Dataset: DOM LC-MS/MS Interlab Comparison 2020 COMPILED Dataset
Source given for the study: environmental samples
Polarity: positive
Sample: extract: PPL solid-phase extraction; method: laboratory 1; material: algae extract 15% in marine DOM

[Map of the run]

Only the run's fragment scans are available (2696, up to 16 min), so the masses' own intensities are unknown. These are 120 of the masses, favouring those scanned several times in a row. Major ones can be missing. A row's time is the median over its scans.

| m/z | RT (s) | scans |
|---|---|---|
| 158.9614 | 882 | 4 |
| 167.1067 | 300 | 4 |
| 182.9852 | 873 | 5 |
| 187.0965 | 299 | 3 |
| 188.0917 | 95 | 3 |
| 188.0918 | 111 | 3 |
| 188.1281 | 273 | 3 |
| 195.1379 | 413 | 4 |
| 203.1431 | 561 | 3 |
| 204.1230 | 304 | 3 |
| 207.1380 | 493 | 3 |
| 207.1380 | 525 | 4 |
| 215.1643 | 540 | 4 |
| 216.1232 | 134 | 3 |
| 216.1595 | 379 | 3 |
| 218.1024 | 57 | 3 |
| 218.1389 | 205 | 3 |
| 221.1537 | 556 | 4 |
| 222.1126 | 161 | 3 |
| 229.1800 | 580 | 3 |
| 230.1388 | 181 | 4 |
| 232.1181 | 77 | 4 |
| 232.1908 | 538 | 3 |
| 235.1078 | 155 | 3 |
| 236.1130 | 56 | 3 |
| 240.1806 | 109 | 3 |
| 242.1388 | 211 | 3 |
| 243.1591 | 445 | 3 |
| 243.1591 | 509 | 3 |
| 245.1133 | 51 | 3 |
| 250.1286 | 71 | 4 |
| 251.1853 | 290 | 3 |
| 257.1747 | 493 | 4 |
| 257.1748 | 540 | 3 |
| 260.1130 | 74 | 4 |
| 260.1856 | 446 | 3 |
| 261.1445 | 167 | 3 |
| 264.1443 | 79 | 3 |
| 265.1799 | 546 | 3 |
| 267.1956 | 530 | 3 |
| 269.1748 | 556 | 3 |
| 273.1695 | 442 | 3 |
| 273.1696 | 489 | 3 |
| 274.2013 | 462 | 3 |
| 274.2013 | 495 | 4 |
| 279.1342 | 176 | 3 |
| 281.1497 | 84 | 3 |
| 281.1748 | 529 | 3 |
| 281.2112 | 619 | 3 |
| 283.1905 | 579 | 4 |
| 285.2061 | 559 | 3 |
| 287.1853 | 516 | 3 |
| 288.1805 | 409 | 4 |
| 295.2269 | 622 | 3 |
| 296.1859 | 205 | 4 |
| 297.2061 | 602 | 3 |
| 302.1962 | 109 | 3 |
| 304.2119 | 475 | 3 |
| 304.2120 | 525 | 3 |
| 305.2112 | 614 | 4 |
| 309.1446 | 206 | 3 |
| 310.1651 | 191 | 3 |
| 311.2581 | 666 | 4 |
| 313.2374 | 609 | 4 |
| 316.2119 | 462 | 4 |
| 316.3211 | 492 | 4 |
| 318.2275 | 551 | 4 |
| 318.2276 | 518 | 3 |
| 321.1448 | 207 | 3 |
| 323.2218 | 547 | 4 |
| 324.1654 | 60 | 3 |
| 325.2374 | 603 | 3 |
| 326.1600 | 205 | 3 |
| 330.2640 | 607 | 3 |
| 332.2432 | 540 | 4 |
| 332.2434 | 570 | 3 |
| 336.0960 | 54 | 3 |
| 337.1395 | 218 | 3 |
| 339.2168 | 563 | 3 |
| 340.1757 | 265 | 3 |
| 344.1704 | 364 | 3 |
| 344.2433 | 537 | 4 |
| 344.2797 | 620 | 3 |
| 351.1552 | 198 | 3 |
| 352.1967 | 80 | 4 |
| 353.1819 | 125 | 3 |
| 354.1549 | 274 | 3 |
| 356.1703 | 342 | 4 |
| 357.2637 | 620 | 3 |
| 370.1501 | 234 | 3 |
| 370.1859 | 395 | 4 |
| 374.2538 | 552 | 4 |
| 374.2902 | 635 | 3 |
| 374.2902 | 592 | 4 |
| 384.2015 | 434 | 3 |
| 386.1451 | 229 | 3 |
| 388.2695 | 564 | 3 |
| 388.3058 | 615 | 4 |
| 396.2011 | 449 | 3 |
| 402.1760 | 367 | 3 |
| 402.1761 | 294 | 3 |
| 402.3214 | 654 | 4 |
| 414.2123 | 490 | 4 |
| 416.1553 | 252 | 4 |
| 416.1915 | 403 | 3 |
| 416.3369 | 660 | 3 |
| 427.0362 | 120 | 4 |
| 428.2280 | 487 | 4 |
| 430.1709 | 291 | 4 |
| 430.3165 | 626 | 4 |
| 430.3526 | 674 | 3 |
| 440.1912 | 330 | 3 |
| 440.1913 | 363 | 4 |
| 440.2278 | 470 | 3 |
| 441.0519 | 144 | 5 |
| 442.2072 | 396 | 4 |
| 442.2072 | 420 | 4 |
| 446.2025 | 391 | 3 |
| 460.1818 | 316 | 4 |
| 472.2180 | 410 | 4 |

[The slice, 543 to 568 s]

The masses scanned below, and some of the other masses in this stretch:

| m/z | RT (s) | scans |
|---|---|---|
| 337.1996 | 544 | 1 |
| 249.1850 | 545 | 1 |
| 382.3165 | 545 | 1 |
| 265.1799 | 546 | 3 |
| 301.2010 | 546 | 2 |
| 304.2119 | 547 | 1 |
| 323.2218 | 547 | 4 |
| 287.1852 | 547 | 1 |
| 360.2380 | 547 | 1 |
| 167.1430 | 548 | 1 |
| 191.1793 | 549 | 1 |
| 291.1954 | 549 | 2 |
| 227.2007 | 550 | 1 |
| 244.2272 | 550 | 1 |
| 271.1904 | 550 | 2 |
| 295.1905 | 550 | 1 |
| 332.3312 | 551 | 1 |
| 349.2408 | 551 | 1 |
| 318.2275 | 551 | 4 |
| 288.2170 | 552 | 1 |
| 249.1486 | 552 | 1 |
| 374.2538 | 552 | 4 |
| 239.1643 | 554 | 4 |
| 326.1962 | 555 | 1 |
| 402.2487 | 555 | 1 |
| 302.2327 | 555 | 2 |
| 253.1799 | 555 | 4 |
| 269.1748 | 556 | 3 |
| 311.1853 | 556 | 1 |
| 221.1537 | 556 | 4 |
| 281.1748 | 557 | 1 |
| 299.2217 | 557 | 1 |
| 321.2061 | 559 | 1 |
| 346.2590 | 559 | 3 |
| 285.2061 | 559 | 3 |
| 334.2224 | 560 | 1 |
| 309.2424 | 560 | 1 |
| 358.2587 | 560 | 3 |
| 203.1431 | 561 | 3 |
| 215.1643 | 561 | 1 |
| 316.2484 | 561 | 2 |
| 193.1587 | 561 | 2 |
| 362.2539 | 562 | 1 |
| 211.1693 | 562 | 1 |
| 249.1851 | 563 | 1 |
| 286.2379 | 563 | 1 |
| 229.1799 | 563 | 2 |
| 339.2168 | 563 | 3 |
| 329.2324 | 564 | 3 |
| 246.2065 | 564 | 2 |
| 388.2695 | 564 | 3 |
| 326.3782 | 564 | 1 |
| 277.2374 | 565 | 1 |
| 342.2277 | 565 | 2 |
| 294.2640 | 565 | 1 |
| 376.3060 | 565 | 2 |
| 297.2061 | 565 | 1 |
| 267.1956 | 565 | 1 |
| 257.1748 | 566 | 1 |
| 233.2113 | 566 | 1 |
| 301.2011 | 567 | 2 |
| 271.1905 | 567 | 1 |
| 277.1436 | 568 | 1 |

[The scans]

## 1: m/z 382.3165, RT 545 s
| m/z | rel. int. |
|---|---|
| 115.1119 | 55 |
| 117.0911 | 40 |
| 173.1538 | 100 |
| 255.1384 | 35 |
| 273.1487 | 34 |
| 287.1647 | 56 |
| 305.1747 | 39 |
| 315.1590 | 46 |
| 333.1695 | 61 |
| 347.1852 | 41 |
Ion formula C19H44NO6+; adduct and structure open. A better scan would help confirm this. Much of the strong signal is not assigned to this ion.

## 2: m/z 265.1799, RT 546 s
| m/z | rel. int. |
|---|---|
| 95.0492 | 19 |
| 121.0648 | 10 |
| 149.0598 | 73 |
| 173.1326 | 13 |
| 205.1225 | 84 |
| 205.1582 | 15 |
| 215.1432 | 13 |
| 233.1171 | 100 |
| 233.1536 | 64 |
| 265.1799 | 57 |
Likely formula C16H24O3 ([M+H]+, ion C16H25O3+).
Assigned peaks: m/z 265.1799 C16H25O3+ (precursor); m/z 233.1536 C15H21O2+; m/z 215.1432 C15H19O+; m/z 205.1582 C14H21O+; m/z 205.1225 C13H17O2+; m/z 173.1326 C13H17+; m/z 149.0598 C9H9O2+; m/z 121.0648 C8H9O+; m/z 95.0492 C6H7O+

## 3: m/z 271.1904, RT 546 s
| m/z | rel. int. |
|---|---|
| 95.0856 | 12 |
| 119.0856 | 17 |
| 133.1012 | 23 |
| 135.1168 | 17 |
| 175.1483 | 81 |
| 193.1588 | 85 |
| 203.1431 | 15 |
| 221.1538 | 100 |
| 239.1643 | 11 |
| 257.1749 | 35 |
A weak lead: FA 14:2;O2 methyl ester, C15H26O4, [M+H]+.
Assigned peaks: m/z 257.1749 C14H25O4+; m/z 239.1643 C14H23O3+; m/z 221.1538 C14H21O2+; m/z 203.1431 C14H19O+; m/z 193.1588 C13H21O+; m/z 175.1483 C13H19+; m/z 135.1168 C10H15+; m/z 133.1012 C10H13+; m/z 119.0856 C9H11+; m/z 95.0856 C7H11+

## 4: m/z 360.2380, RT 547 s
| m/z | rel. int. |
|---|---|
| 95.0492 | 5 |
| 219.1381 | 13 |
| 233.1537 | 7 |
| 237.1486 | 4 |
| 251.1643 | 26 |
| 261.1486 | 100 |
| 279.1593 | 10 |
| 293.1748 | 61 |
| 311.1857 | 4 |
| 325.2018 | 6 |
Likely formula C18H30O6 ([M+NH4]+, ion C18H34NO6+).
Assigned peaks: m/z 325.2018 C18H29O5+; m/z 293.1748 C17H25O4+; m/z 279.1593 C16H23O4+; m/z 261.1486 C16H21O3+; m/z 251.1643 C15H23O3+; m/z 233.1537 C15H21O2+; m/z 95.0492 C6H7O+

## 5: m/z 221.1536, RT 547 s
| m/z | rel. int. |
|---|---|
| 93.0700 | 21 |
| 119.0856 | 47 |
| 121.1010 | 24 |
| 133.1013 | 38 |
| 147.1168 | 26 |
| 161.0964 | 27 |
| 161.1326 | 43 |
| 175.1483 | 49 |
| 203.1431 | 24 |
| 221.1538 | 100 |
Ion formula C14H21O2+; adduct and structure open.
Assigned peaks: m/z 221.1538 C14H21O2+ (precursor); m/z 203.1431 C14H19O+; m/z 175.1483 C13H19+; m/z 161.1326 C12H17+; m/z 161.0964 C11H13O+; m/z 147.1168 C11H15+; m/z 133.1013 C10H13+; m/z 121.1010 C9H13+; m/z 119.0856 C9H11+; m/z 93.0700 C7H9+

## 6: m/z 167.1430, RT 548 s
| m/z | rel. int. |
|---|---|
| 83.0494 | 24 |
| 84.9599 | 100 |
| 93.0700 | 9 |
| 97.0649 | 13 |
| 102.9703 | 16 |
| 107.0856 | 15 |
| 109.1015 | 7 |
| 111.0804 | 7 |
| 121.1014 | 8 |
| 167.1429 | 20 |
Ion formula C11H19O+; adduct and structure open. May be an in-source fragment. Much of the strong signal is not assigned to this ion.

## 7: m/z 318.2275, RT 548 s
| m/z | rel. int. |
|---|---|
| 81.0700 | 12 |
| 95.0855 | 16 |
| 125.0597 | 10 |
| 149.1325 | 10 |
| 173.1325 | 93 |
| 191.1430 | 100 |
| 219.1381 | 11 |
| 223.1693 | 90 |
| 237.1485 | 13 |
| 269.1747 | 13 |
Ion formula C16H32NO5+; adduct and structure open.
Assigned peaks: m/z 269.1747 C15H25O4+; m/z 237.1485 C14H21O3+; m/z 223.1693 C14H23O2+; m/z 219.1381 C14H19O2+; m/z 191.1430 C13H19O+; m/z 173.1325 C13H17+; m/z 149.1325 C11H17+; m/z 125.0597 C7H9O2+; m/z 95.0855 C7H11+; m/z 81.0700 C6H9+

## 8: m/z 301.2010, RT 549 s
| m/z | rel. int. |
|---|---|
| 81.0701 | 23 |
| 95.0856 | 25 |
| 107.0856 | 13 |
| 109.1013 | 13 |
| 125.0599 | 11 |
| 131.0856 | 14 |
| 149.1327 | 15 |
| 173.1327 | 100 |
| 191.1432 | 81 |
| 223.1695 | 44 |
Likely formula C16H28O5 ([M+H]+, ion C16H29O5+).
Assigned peaks: m/z 223.1695 C14H23O2+; m/z 191.1432 C13H19O+; m/z 173.1327 C13H17+; m/z 149.1327 C11H17+; m/z 131.0856 C10H11+; m/z 125.0599 C7H9O2+; m/z 109.1013 C8H13+; m/z 107.0856 C8H11+; m/z 95.0856 C7H11+; m/z 81.0701 C6H9+

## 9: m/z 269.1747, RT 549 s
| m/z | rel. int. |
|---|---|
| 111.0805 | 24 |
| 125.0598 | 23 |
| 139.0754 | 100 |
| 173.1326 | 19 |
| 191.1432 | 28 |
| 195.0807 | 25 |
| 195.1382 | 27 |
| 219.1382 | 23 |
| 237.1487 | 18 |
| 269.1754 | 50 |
Ion formula C15H25O4+; adduct and structure open.
Assigned peaks: m/z 269.1754 C15H25O4+ (precursor); m/z 237.1487 C14H21O3+; m/z 219.1382 C14H19O2+; m/z 195.1382 C12H19O2+; m/z 191.1432 C13H19O+; m/z 173.1326 C13H17+; m/z 139.0754 C8H11O2+; m/z 125.0598 C7H9O2+; m/z 111.0805 C7H11O+

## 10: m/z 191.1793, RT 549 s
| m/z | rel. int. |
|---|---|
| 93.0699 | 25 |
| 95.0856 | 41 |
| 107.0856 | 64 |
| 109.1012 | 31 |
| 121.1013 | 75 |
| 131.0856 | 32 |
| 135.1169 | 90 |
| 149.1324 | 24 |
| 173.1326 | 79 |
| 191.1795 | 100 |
Ion formula C14H23+; adduct and structure open.
Assigned peaks: m/z 191.1795 C14H23+ (precursor); m/z 149.1324 C11H17+; m/z 135.1169 C10H15+; m/z 121.1013 C9H13+; m/z 109.1012 C8H13+; m/z 107.0856 C8H11+; m/z 95.0856 C7H11+; m/z 93.0699 C7H9+

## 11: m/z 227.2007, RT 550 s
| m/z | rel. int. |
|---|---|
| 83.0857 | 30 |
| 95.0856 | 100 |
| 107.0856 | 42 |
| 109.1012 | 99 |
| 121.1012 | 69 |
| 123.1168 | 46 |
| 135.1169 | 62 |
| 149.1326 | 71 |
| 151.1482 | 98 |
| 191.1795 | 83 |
Ion formula C14H27O2+; adduct and structure open.
Assigned peaks: m/z 191.1795 C14H23+; m/z 151.1482 C11H19+; m/z 149.1326 C11H17+; m/z 123.1168 C9H15+; m/z 121.1012 C9H13+; m/z 109.1012 C8H13+; m/z 107.0856 C8H11+; m/z 95.0856 C7H11+; m/z 83.0857 C6H11+

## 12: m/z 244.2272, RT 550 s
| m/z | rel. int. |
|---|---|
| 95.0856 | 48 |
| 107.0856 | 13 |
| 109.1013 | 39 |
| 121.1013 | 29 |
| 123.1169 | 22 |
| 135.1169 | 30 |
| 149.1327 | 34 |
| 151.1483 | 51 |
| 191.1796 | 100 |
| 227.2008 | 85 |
Ion formula C14H30NO2+; adduct and structure open.
Assigned peaks: m/z 227.2008 C14H27O2+; m/z 191.1796 C14H23+; m/z 151.1483 C11H19+; m/z 149.1327 C11H17+; m/z 123.1169 C9H15+; m/z 121.1013 C9H13+; m/z 109.1013 C8H13+; m/z 107.0856 C8H11+; m/z 95.0856 C7H11+

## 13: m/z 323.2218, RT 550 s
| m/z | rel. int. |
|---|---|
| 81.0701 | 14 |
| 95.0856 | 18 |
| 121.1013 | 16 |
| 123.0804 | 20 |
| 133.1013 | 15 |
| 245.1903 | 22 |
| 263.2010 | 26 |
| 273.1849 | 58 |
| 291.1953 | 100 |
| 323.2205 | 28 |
Ion formula C19H31O4+; adduct and structure open.
Assigned peaks: m/z 323.2205 C19H31O4+ (precursor); m/z 291.1953 C18H27O3+; m/z 273.1849 C18H25O2+; m/z 263.2010 C17H27O2+; m/z 245.1903 C17H25O+; m/z 133.1013 C10H13+; m/z 123.0804 C8H11O+; m/z 121.1013 C9H13+; m/z 95.0856 C7H11+; m/z 81.0701 C6H9+

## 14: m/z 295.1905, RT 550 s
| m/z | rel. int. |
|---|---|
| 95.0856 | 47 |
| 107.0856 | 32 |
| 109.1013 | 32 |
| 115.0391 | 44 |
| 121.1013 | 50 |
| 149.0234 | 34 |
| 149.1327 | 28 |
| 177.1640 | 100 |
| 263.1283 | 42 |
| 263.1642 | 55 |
Ion formula C17H27O4+; adduct and structure open.
Assigned peaks: m/z 263.1642 C16H23O3+; m/z 177.1640 C13H21+; m/z 149.1327 C11H17+; m/z 149.0234 C8H5O3+; m/z 121.1013 C9H13+; m/z 115.0391 C5H7O3+; m/z 109.1013 C8H13+; m/z 107.0856 C8H11+; m/z 95.0856 C7H11+

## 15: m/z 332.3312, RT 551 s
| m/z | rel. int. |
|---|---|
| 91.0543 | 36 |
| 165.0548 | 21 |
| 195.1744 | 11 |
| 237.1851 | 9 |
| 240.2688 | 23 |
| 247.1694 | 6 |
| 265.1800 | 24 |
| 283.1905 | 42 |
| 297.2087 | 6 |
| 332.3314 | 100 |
Ion formula C23H42N+; adduct and structure open.

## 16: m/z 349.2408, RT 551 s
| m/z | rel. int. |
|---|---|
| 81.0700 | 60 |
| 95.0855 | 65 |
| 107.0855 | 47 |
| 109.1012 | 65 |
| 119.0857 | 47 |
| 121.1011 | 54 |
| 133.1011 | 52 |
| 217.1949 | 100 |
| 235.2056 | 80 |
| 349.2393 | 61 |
Ranked ion formulas (unconfirmed): C18H37O4S+ 0.77. The first would be C18H36O4S as [M+H]+. If C18H37O4S+: peaks explained: 235.2056 C16H27O+, 217.1949 C16H25+, 133.1011 C10H13+, 121.1011 C9H13+, 119.0857 C9H11+, 109.1012 C8H13+, 107.0855 C8H11+, 95.0855 C7H11+, 81.0700 C6H9+. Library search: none.

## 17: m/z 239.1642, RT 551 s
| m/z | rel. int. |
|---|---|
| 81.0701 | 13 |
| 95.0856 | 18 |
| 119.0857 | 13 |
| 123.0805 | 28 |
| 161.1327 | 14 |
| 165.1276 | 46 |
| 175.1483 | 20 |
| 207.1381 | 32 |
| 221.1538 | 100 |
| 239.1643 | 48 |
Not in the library, but it fragments like Methyl jasmonate (CCC=CCC1C(=O)CCC1CC(=O)OC) offset by +14.0157 = +CH2. That gives C14H22O3 ([M+H]+). Treat the relationship as a lead only.
Assigned peaks: m/z 239.1643 C14H23O3+ (precursor); m/z 221.1538 C14H21O2+; m/z 207.1381 C13H19O2+; m/z 175.1483 C13H19+; m/z 165.1276 C11H17O+; m/z 161.1327 C12H17+; m/z 123.0805 C8H11O+; m/z 119.0857 C9H11+; m/z 95.0856 C7H11+; m/z 81.0701 C6H9+

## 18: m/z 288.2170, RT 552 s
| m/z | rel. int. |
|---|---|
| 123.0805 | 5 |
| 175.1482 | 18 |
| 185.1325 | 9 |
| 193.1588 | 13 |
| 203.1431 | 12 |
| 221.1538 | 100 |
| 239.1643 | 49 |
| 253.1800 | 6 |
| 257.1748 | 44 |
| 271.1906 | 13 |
Elutes with scan 3, and together they fit one molecule, C15H26O4, as [M+H]+ there and [M+NH4]+ here. That would make the ion C15H30NO4+.
Assigned peaks: m/z 271.1906 C15H27O4+; m/z 257.1748 C14H25O4+; m/z 253.1800 C15H25O3+; m/z 239.1643 C14H23O3+; m/z 221.1538 C14H21O2+; m/z 203.1431 C14H19O+; m/z 193.1588 C13H21O+; m/z 185.1325 C14H17+; m/z 175.1482 C13H19+; m/z 123.0805 C8H11O+

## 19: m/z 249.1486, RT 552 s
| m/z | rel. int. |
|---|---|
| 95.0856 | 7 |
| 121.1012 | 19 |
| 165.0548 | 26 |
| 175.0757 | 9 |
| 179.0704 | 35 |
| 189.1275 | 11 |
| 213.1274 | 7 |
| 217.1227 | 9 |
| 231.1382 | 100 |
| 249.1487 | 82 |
Likely formula C15H20O3 ([M+H]+, ion C15H21O3+).
Assigned peaks: m/z 249.1487 C15H21O3+ (precursor); m/z 231.1382 C15H19O2+; m/z 217.1227 C14H17O2+; m/z 213.1274 C15H17O+; m/z 189.1275 C13H17O+; m/z 179.0704 C10H11O3+; m/z 175.0757 C11H11O2+; m/z 165.0548 C9H9O3+; m/z 121.1012 C9H13+; m/z 95.0856 C7H11+

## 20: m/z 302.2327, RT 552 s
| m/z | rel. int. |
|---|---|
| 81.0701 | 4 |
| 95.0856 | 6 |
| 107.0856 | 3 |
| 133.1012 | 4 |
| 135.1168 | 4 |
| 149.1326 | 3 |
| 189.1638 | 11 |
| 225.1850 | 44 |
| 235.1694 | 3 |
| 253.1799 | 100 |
Ion formula C16H32NO4+; adduct and structure open.
Assigned peaks: m/z 253.1799 C15H25O3+; m/z 225.1850 C14H25O2+; m/z 189.1638 C14H21+; m/z 135.1168 C10H15+; m/z 95.0856 C7H11+; m/z 81.0701 C6H9+

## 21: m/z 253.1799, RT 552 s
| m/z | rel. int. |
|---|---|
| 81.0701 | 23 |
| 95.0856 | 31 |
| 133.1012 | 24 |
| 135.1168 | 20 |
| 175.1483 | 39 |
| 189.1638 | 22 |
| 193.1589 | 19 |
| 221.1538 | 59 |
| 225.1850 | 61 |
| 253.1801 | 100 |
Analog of Methyl jasmonate (CCC=CCC1C(=O)CCC1CC(=O)OC); mass difference +28.0313, +C2H4. So [M+H]+ of C15H24O3. The scaffold is a hypothesis.
Assigned peaks: m/z 253.1801 C15H25O3+ (precursor); m/z 221.1538 C14H21O2+; m/z 193.1589 C13H21O+; m/z 189.1638 C14H21+; m/z 175.1483 C13H19+; m/z 135.1168 C10H15+; m/z 133.1012 C10H13+; m/z 95.0856 C7H11+; m/z 81.0701 C6H9+

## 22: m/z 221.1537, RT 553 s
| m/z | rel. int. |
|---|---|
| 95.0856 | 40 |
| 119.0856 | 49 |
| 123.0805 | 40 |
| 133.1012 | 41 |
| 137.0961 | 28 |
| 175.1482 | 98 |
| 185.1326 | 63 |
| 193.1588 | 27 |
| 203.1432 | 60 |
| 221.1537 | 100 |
Ion formula C14H21O2+; adduct and structure open.
Assigned peaks: m/z 221.1537 C14H21O2+ (precursor); m/z 203.1432 C14H19O+; m/z 193.1588 C13H21O+; m/z 185.1326 C14H17+; m/z 175.1482 C13H19+; m/z 137.0961 C9H13O+; m/z 133.1012 C10H13+; m/z 123.0805 C8H11O+; m/z 119.0856 C9H11+; m/z 95.0856 C7H11+

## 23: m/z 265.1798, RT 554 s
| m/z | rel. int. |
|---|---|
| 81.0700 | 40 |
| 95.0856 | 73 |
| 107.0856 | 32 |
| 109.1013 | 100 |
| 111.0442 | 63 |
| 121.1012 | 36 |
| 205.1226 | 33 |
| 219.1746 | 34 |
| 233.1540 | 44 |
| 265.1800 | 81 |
Ion formula C16H25O3+; adduct and structure open.
Assigned peaks: m/z 265.1800 C16H25O3+ (precursor); m/z 233.1540 C15H21O2+; m/z 219.1746 C15H23O+; m/z 205.1226 C13H17O2+; m/z 121.1012 C9H13+; m/z 111.0442 C6H7O2+; m/z 109.1013 C8H13+; m/z 107.0856 C8H11+; m/z 95.0856 C7H11+; m/z 81.0700 C6H9+

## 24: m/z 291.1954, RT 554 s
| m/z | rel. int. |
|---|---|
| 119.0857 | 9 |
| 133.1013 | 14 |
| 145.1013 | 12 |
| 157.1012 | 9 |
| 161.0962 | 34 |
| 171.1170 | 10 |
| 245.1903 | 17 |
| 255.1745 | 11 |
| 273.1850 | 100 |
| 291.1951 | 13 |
Ion formula C18H27O3+; adduct and structure open.
Assigned peaks: m/z 291.1951 C18H27O3+ (precursor); m/z 273.1850 C18H25O2+; m/z 255.1745 C18H23O+; m/z 245.1903 C17H25O+; m/z 171.1170 C13H15+; m/z 161.0962 C11H13O+; m/z 157.1012 C12H13+; m/z 145.1013 C11H13+; m/z 133.1013 C10H13+; m/z 119.0857 C9H11+

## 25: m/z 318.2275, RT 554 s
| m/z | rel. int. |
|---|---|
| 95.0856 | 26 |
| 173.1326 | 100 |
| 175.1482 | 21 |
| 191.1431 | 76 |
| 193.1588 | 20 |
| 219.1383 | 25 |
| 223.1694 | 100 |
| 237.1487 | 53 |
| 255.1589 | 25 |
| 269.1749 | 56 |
Ion formula C16H32NO5+; adduct and structure open.
Assigned peaks: m/z 269.1749 C15H25O4+; m/z 255.1589 C14H23O4+; m/z 237.1487 C14H21O3+; m/z 223.1694 C14H23O2+; m/z 219.1383 C14H19O2+; m/z 193.1588 C13H21O+; m/z 191.1431 C13H19O+; m/z 175.1482 C13H19+; m/z 173.1326 C13H17+; m/z 95.0856 C7H11+

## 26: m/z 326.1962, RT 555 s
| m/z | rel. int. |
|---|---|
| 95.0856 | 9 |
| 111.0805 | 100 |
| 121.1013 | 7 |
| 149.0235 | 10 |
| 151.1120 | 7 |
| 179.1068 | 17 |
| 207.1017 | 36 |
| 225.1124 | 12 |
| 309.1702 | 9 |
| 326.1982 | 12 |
Likely formula C17H24O5 ([M+NH4]+, ion C17H28NO5+).
Assigned peaks: m/z 326.1982 C17H28NO5+ (precursor); m/z 309.1702 C17H25O5+; m/z 225.1124 C12H17O4+; m/z 207.1017 C12H15O3+; m/z 179.1068 C11H15O2+; m/z 151.1120 C10H15O+; m/z 149.0235 C8H5O3+; m/z 121.1013 C9H13+; m/z 111.0805 C7H11O+; m/z 95.0856 C7H11+

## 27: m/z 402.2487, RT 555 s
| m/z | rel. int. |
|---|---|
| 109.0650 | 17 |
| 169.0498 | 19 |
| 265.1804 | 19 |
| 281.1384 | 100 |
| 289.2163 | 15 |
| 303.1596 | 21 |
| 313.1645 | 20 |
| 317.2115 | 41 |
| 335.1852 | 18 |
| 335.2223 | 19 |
Likely formula C20H32O7 ([M+NH4]+, ion C20H36NO7+).

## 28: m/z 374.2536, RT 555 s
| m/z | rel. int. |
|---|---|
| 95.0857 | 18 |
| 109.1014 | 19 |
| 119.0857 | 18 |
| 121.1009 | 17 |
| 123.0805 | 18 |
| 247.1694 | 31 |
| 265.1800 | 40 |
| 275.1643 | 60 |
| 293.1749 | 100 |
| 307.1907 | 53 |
Likely formula C19H32O6 ([M+NH4]+, ion C19H36NO6+).
Assigned peaks: m/z 307.1907 C18H27O4+; m/z 293.1749 C17H25O4+; m/z 275.1643 C17H23O3+; m/z 265.1800 C16H25O3+; m/z 247.1694 C16H23O2+; m/z 123.0805 C8H11O+; m/z 121.1009 C9H13+; m/z 119.0857 C9H11+; m/z 109.1014 C8H13+; m/z 95.0857 C7H11+

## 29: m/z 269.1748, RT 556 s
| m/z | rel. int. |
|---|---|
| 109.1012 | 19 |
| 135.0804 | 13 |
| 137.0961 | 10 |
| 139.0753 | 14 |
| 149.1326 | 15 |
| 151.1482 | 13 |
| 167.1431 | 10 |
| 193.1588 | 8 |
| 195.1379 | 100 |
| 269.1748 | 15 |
Ion formula C15H25O4+; adduct and structure open.
Assigned peaks: m/z 269.1748 C15H25O4+ (precursor); m/z 195.1379 C12H19O2+; m/z 193.1588 C13H21O+; m/z 167.1431 C11H19O+; m/z 151.1482 C11H19+; m/z 149.1326 C11H17+; m/z 139.0753 C8H11O2+; m/z 137.0961 C9H13O+; m/z 135.0804 C9H11O+; m/z 109.1012 C8H13+

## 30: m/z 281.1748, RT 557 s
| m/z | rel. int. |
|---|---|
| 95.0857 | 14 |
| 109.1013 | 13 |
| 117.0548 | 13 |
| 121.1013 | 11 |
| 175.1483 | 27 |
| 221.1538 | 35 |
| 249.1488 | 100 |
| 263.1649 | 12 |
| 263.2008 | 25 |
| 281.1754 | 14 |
Ion formula C16H25O4+; adduct and structure open. May be an in-source fragment.
Assigned peaks: m/z 281.1754 C16H25O4+ (precursor); m/z 263.1649 C16H23O3+; m/z 249.1488 C15H21O3+; m/z 221.1538 C14H21O2+; m/z 175.1483 C13H19+; m/z 121.1013 C9H13+; m/z 117.0548 C5H9O3+; m/z 109.1013 C8H13+; m/z 95.0857 C7H11+

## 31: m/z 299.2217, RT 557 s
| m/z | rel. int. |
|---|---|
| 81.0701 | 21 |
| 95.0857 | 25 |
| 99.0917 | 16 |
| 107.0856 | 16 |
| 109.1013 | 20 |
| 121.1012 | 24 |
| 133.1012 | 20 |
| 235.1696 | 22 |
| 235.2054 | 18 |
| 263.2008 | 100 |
Ion formula C17H31O4+; adduct and structure open.
Assigned peaks: m/z 263.2008 C17H27O2+; m/z 235.2054 C16H27O+; m/z 235.1696 C15H23O2+; m/z 133.1012 C10H13+; m/z 121.1012 C9H13+; m/z 109.1013 C8H13+; m/z 107.0856 C8H11+; m/z 95.0857 C7H11+; m/z 81.0701 C6H9+

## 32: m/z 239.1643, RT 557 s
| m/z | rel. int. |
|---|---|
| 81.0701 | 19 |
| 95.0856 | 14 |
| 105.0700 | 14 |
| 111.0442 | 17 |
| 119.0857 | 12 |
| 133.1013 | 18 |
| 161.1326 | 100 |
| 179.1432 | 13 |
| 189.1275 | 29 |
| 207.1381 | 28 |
Ion formula C14H23O3+; adduct and structure open.
Assigned peaks: m/z 207.1381 C13H19O2+; m/z 189.1275 C13H17O+; m/z 179.1432 C12H19O+; m/z 161.1326 C12H17+; m/z 133.1013 C10H13+; m/z 119.0857 C9H11+; m/z 111.0442 C6H7O2+; m/z 105.0700 C8H9+; m/z 95.0856 C7H11+; m/z 81.0701 C6H9+

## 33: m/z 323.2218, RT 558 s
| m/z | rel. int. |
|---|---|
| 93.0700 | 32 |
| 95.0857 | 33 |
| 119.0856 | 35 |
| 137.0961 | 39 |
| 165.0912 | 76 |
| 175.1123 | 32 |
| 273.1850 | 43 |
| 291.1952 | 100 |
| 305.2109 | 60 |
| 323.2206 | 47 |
Ion formula C19H31O4+; adduct and structure open.
Assigned peaks: m/z 323.2206 C19H31O4+ (precursor); m/z 305.2109 C19H29O3+; m/z 291.1952 C18H27O3+; m/z 273.1850 C18H25O2+; m/z 175.1123 C12H15O+; m/z 165.0912 C10H13O2+; m/z 137.0961 C9H13O+; m/z 119.0856 C9H11+; m/z 95.0857 C7H11+; m/z 93.0700 C7H9+

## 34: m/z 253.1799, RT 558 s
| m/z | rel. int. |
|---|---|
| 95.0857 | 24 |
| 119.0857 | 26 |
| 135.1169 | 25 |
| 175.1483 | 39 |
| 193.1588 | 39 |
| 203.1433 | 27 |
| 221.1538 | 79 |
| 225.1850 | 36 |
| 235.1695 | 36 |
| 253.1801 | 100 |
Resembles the [M+H]+ spectrum of Methyl jasmonate (CCC=CCC1C(=O)CCC1CC(=O)OC, m/z 225.1485); the precursor differs by +C2H4. So [M+H]+ of C15H24O3. The scaffold is a hypothesis.
Assigned peaks: m/z 253.1801 C15H25O3+ (precursor); m/z 235.1695 C15H23O2+; m/z 221.1538 C14H21O2+; m/z 203.1433 C14H19O+; m/z 193.1588 C13H21O+; m/z 175.1483 C13H19+; m/z 135.1169 C10H15+; m/z 119.0857 C9H11+; m/z 95.0857 C7H11+

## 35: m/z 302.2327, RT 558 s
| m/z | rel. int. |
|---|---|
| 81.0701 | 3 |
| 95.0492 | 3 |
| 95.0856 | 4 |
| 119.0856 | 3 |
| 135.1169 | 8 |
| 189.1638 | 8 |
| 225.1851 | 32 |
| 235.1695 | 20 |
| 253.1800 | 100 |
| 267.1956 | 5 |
Ion formula C16H32NO4+; adduct and structure open.
Assigned peaks: m/z 267.1956 C16H27O3+; m/z 253.1800 C15H25O3+; m/z 235.1695 C15H23O2+; m/z 225.1851 C14H25O2+; m/z 189.1638 C14H21+; m/z 135.1169 C10H15+

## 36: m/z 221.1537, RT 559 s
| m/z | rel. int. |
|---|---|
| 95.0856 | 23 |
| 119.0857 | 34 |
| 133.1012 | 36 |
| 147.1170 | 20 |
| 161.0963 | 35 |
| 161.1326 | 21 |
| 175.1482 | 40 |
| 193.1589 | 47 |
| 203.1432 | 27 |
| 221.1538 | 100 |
Ion formula C14H21O2+; adduct and structure open.
Assigned peaks: m/z 221.1538 C14H21O2+ (precursor); m/z 203.1432 C14H19O+; m/z 193.1589 C13H21O+; m/z 175.1482 C13H19+; m/z 161.1326 C12H17+; m/z 161.0963 C11H13O+; m/z 147.1170 C11H15+; m/z 133.1012 C10H13+; m/z 119.0857 C9H11+; m/z 95.0856 C7H11+

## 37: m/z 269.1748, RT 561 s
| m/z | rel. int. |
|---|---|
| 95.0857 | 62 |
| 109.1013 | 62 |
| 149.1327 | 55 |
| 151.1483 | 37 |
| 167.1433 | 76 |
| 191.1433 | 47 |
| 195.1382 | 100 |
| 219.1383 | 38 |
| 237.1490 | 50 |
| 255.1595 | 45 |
Ion formula C15H25O4+; adduct and structure open. May be an in-source fragment.
Assigned peaks: m/z 255.1595 C14H23O4+; m/z 237.1490 C14H21O3+; m/z 219.1383 C14H19O2+; m/z 195.1382 C12H19O2+; m/z 191.1433 C13H19O+; m/z 167.1433 C11H19O+; m/z 151.1483 C11H19+; m/z 149.1327 C11H17+; m/z 109.1013 C8H13+; m/z 95.0857 C7H11+

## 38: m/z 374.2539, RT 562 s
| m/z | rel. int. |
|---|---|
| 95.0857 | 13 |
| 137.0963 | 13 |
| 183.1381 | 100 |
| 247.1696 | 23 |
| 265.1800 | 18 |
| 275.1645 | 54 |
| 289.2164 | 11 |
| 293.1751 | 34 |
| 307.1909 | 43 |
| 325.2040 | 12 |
Likely formula C19H32O6 ([M+NH4]+, ion C19H36NO6+).
Assigned peaks: m/z 307.1909 C18H27O4+; m/z 293.1751 C17H25O4+; m/z 275.1645 C17H23O3+; m/z 265.1800 C16H25O3+; m/z 247.1696 C16H23O2+; m/z 183.1381 C11H19O2+; m/z 137.0963 C9H13O+; m/z 95.0857 C7H11+

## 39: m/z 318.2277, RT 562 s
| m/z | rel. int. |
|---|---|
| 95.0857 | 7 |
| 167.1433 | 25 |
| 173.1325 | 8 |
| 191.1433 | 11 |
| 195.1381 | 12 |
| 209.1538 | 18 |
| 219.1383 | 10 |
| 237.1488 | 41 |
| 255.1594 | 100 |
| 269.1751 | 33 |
Likely formula C16H28O5 ([M+NH4]+, ion C16H32NO5+).
Assigned peaks: m/z 269.1751 C15H25O4+; m/z 255.1594 C14H23O4+; m/z 237.1488 C14H21O3+; m/z 219.1383 C14H19O2+; m/z 209.1538 C13H21O2+; m/z 191.1433 C13H19O+; m/z 173.1325 C13H17+; m/z 167.1433 C11H19O+; m/z 95.0857 C7H11+
Candidates for C16H28O5 [M+NH4]+, with the chance of each: dimethyl 3-oxotetradecanedioate, COC(=O)CCCCCCCCCCC(=O)CC(=O)OC, p=0.33; not listed, p=0.67

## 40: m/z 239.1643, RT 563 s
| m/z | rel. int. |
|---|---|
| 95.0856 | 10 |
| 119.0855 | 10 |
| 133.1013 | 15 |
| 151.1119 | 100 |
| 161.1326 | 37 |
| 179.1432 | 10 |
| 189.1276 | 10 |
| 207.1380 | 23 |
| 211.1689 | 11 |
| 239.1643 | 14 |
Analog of Methyl jasmonate (CCC=CCC1C(=O)CCC1CC(=O)OC); mass difference +14.0157, +CH2. That gives C14H22O3 ([M+H]+). Reads as one more CH2 (methylated form or homolog). The link is tentative.
Assigned peaks: m/z 239.1643 C14H23O3+ (precursor); m/z 207.1380 C13H19O2+; m/z 189.1276 C13H17O+; m/z 179.1432 C12H19O+; m/z 161.1326 C12H17+; m/z 151.1119 C10H15O+; m/z 133.1013 C10H13+; m/z 119.0855 C9H11+; m/z 95.0856 C7H11+

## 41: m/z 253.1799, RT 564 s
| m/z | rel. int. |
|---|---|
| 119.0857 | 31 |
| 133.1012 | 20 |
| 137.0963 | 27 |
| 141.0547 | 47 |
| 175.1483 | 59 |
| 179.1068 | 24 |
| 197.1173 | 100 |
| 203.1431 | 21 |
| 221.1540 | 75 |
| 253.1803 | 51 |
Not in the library, but it fragments like Methyl jasmonate (CCC=CCC1C(=O)CCC1CC(=O)OC) offset by +28.0313 = +C2H4. That gives C15H24O3 ([M+H]+). The scaffold is a hypothesis.
Assigned peaks: m/z 253.1803 C15H25O3+ (precursor); m/z 221.1540 C14H21O2+; m/z 203.1431 C14H19O+; m/z 197.1173 C11H17O3+; m/z 179.1068 C11H15O2+; m/z 175.1483 C13H19+; m/z 137.0963 C9H13O+; m/z 133.1012 C10H13+; m/z 119.0857 C9H11+

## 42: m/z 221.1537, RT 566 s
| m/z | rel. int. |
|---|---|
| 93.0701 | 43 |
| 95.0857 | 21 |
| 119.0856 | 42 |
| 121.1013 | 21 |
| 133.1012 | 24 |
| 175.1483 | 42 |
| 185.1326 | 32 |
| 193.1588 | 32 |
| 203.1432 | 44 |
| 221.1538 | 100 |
Ion formula C14H21O2+; adduct and structure open.
Assigned peaks: m/z 221.1538 C14H21O2+ (precursor); m/z 203.1432 C14H19O+; m/z 193.1588 C13H21O+; m/z 185.1326 C14H17+; m/z 175.1483 C13H19+; m/z 133.1012 C10H13+; m/z 121.1013 C9H13+; m/z 119.0856 C9H11+; m/z 95.0857 C7H11+; m/z 93.0701 C7H9+

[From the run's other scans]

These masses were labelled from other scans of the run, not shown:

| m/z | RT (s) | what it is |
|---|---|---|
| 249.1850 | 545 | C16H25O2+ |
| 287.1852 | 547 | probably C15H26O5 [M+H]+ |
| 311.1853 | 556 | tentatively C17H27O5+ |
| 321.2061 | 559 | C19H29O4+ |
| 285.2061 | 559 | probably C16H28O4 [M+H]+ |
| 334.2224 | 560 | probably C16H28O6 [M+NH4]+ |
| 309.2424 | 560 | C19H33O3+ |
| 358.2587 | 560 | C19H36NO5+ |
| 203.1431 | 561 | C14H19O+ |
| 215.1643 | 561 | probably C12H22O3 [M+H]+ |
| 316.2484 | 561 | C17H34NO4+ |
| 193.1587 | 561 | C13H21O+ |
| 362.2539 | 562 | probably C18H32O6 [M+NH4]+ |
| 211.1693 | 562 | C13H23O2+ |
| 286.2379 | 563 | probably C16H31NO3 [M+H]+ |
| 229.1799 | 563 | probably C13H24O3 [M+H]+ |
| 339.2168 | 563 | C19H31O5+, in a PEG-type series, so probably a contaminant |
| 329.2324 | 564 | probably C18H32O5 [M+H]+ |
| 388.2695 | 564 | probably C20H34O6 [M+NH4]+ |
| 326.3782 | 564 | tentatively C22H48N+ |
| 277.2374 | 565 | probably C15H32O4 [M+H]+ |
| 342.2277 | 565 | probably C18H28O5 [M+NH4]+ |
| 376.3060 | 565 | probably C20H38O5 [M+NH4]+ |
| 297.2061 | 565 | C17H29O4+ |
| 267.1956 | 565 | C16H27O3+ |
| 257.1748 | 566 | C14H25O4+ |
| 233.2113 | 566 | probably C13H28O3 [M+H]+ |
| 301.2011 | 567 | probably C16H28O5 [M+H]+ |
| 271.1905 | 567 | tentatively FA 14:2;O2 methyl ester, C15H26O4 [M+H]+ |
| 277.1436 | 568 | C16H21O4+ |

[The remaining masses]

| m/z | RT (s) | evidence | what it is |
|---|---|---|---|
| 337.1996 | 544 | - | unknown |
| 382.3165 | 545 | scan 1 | probably C19H44NO6+ (the spectrum may be mixed) |
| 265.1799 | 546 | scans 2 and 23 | probably C16H24O3 [M+H]+, in a PEG-type series, so probably a contaminant |
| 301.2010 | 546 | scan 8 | probably C16H28O5 [M+H]+ |
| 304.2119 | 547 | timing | probably [M+NH4]+ of the molecule that gives 287.1852 (C15H26O5) |
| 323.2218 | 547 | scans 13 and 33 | C19H31O4+ |
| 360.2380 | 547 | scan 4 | probably C18H30O6 [M+NH4]+ |
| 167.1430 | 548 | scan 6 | probably C11H19O+ (the spectrum may be mixed) |
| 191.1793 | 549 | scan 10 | C14H23+ |
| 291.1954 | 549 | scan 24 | C18H27O3+ |
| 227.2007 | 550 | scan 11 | C14H27O2+ |
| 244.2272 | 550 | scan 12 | C14H30NO2+ |
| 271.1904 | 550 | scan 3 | tentatively FA 14:2;O2 methyl ester, C15H26O4 [M+H]+ |
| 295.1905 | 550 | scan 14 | C17H27O4+, in a PEG-type series, so probably a contaminant |
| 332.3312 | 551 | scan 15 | probably C23H42N+ |
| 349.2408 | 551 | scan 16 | unknown |
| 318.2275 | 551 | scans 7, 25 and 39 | probably C16H28O5 [M+NH4]+ |
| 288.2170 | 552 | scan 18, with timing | probably [M+NH4]+ of the molecule that gives 271.1904 (tentatively FA 14:2;O2 methyl ester) |
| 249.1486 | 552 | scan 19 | probably C15H20O3 [M+H]+ |
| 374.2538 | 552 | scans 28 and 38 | probably C19H32O6 [M+NH4]+ |
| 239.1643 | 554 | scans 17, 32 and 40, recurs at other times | probably C14H22O3 [M+H]+ (perhaps background, or a peak's tail) |
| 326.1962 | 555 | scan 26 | probably C17H24O5 [M+NH4]+ |
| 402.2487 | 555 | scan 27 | probably C20H32O7 [M+NH4]+ |
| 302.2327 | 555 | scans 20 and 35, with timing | probably [M+NH4]+ of the molecule that gives 285.2061 (C16H28O4) |
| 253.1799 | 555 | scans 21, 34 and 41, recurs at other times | probably C15H24O3 [M+H]+ (perhaps background, or a peak's tail) |
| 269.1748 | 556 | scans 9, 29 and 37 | C15H25O4+ |
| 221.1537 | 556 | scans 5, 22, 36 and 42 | C14H21O2+, in a PEG-type series, so probably a contaminant |
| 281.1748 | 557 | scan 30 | C16H25O4+ |
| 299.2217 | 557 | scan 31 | C17H31O4+ |
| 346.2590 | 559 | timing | probably [M+NH4]+ of the molecule that gives 329.2324 (C18H32O5) |
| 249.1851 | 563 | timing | probably [M+H-2H2O]+ of the molecule that gives 285.2061 (C16H28O4) |
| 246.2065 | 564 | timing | probably [M+NH4]+ of the molecule that gives 229.1799 (C13H24O3) |
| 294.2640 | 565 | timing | probably [M+NH4]+ of the molecule that gives 277.2374 (C15H32O4) |

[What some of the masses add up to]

- At 547 s, 2 masses probably come from one molecule, C15H26O5: 287.1852 [M+H]+ and 304.2119 [M+NH4]+.
- At 550 s, 2 masses probably come from one molecule, tentatively FA 14:2;O2 methyl ester (C15H26O4): 271.1904 [M+H]+ and 288.2170 [M+NH4]+.
- At 559 s, 3 masses probably come from one molecule, C16H28O4: 285.2061 [M+H]+, 302.2327 [M+NH4]+ and 249.1851 [M+H-2H2O]+.
- At 563 s, 2 masses probably come from one molecule, C13H24O3: 229.1799 [M+H]+ and 246.2065 [M+NH4]+.
- At 564 s, 2 masses probably come from one molecule, C18H32O5: 329.2324 [M+H]+ and 346.2590 [M+NH4]+.
- At 565 s, 2 masses probably come from one molecule, C15H32O4: 277.2374 [M+H]+ and 294.2640 [M+NH4]+.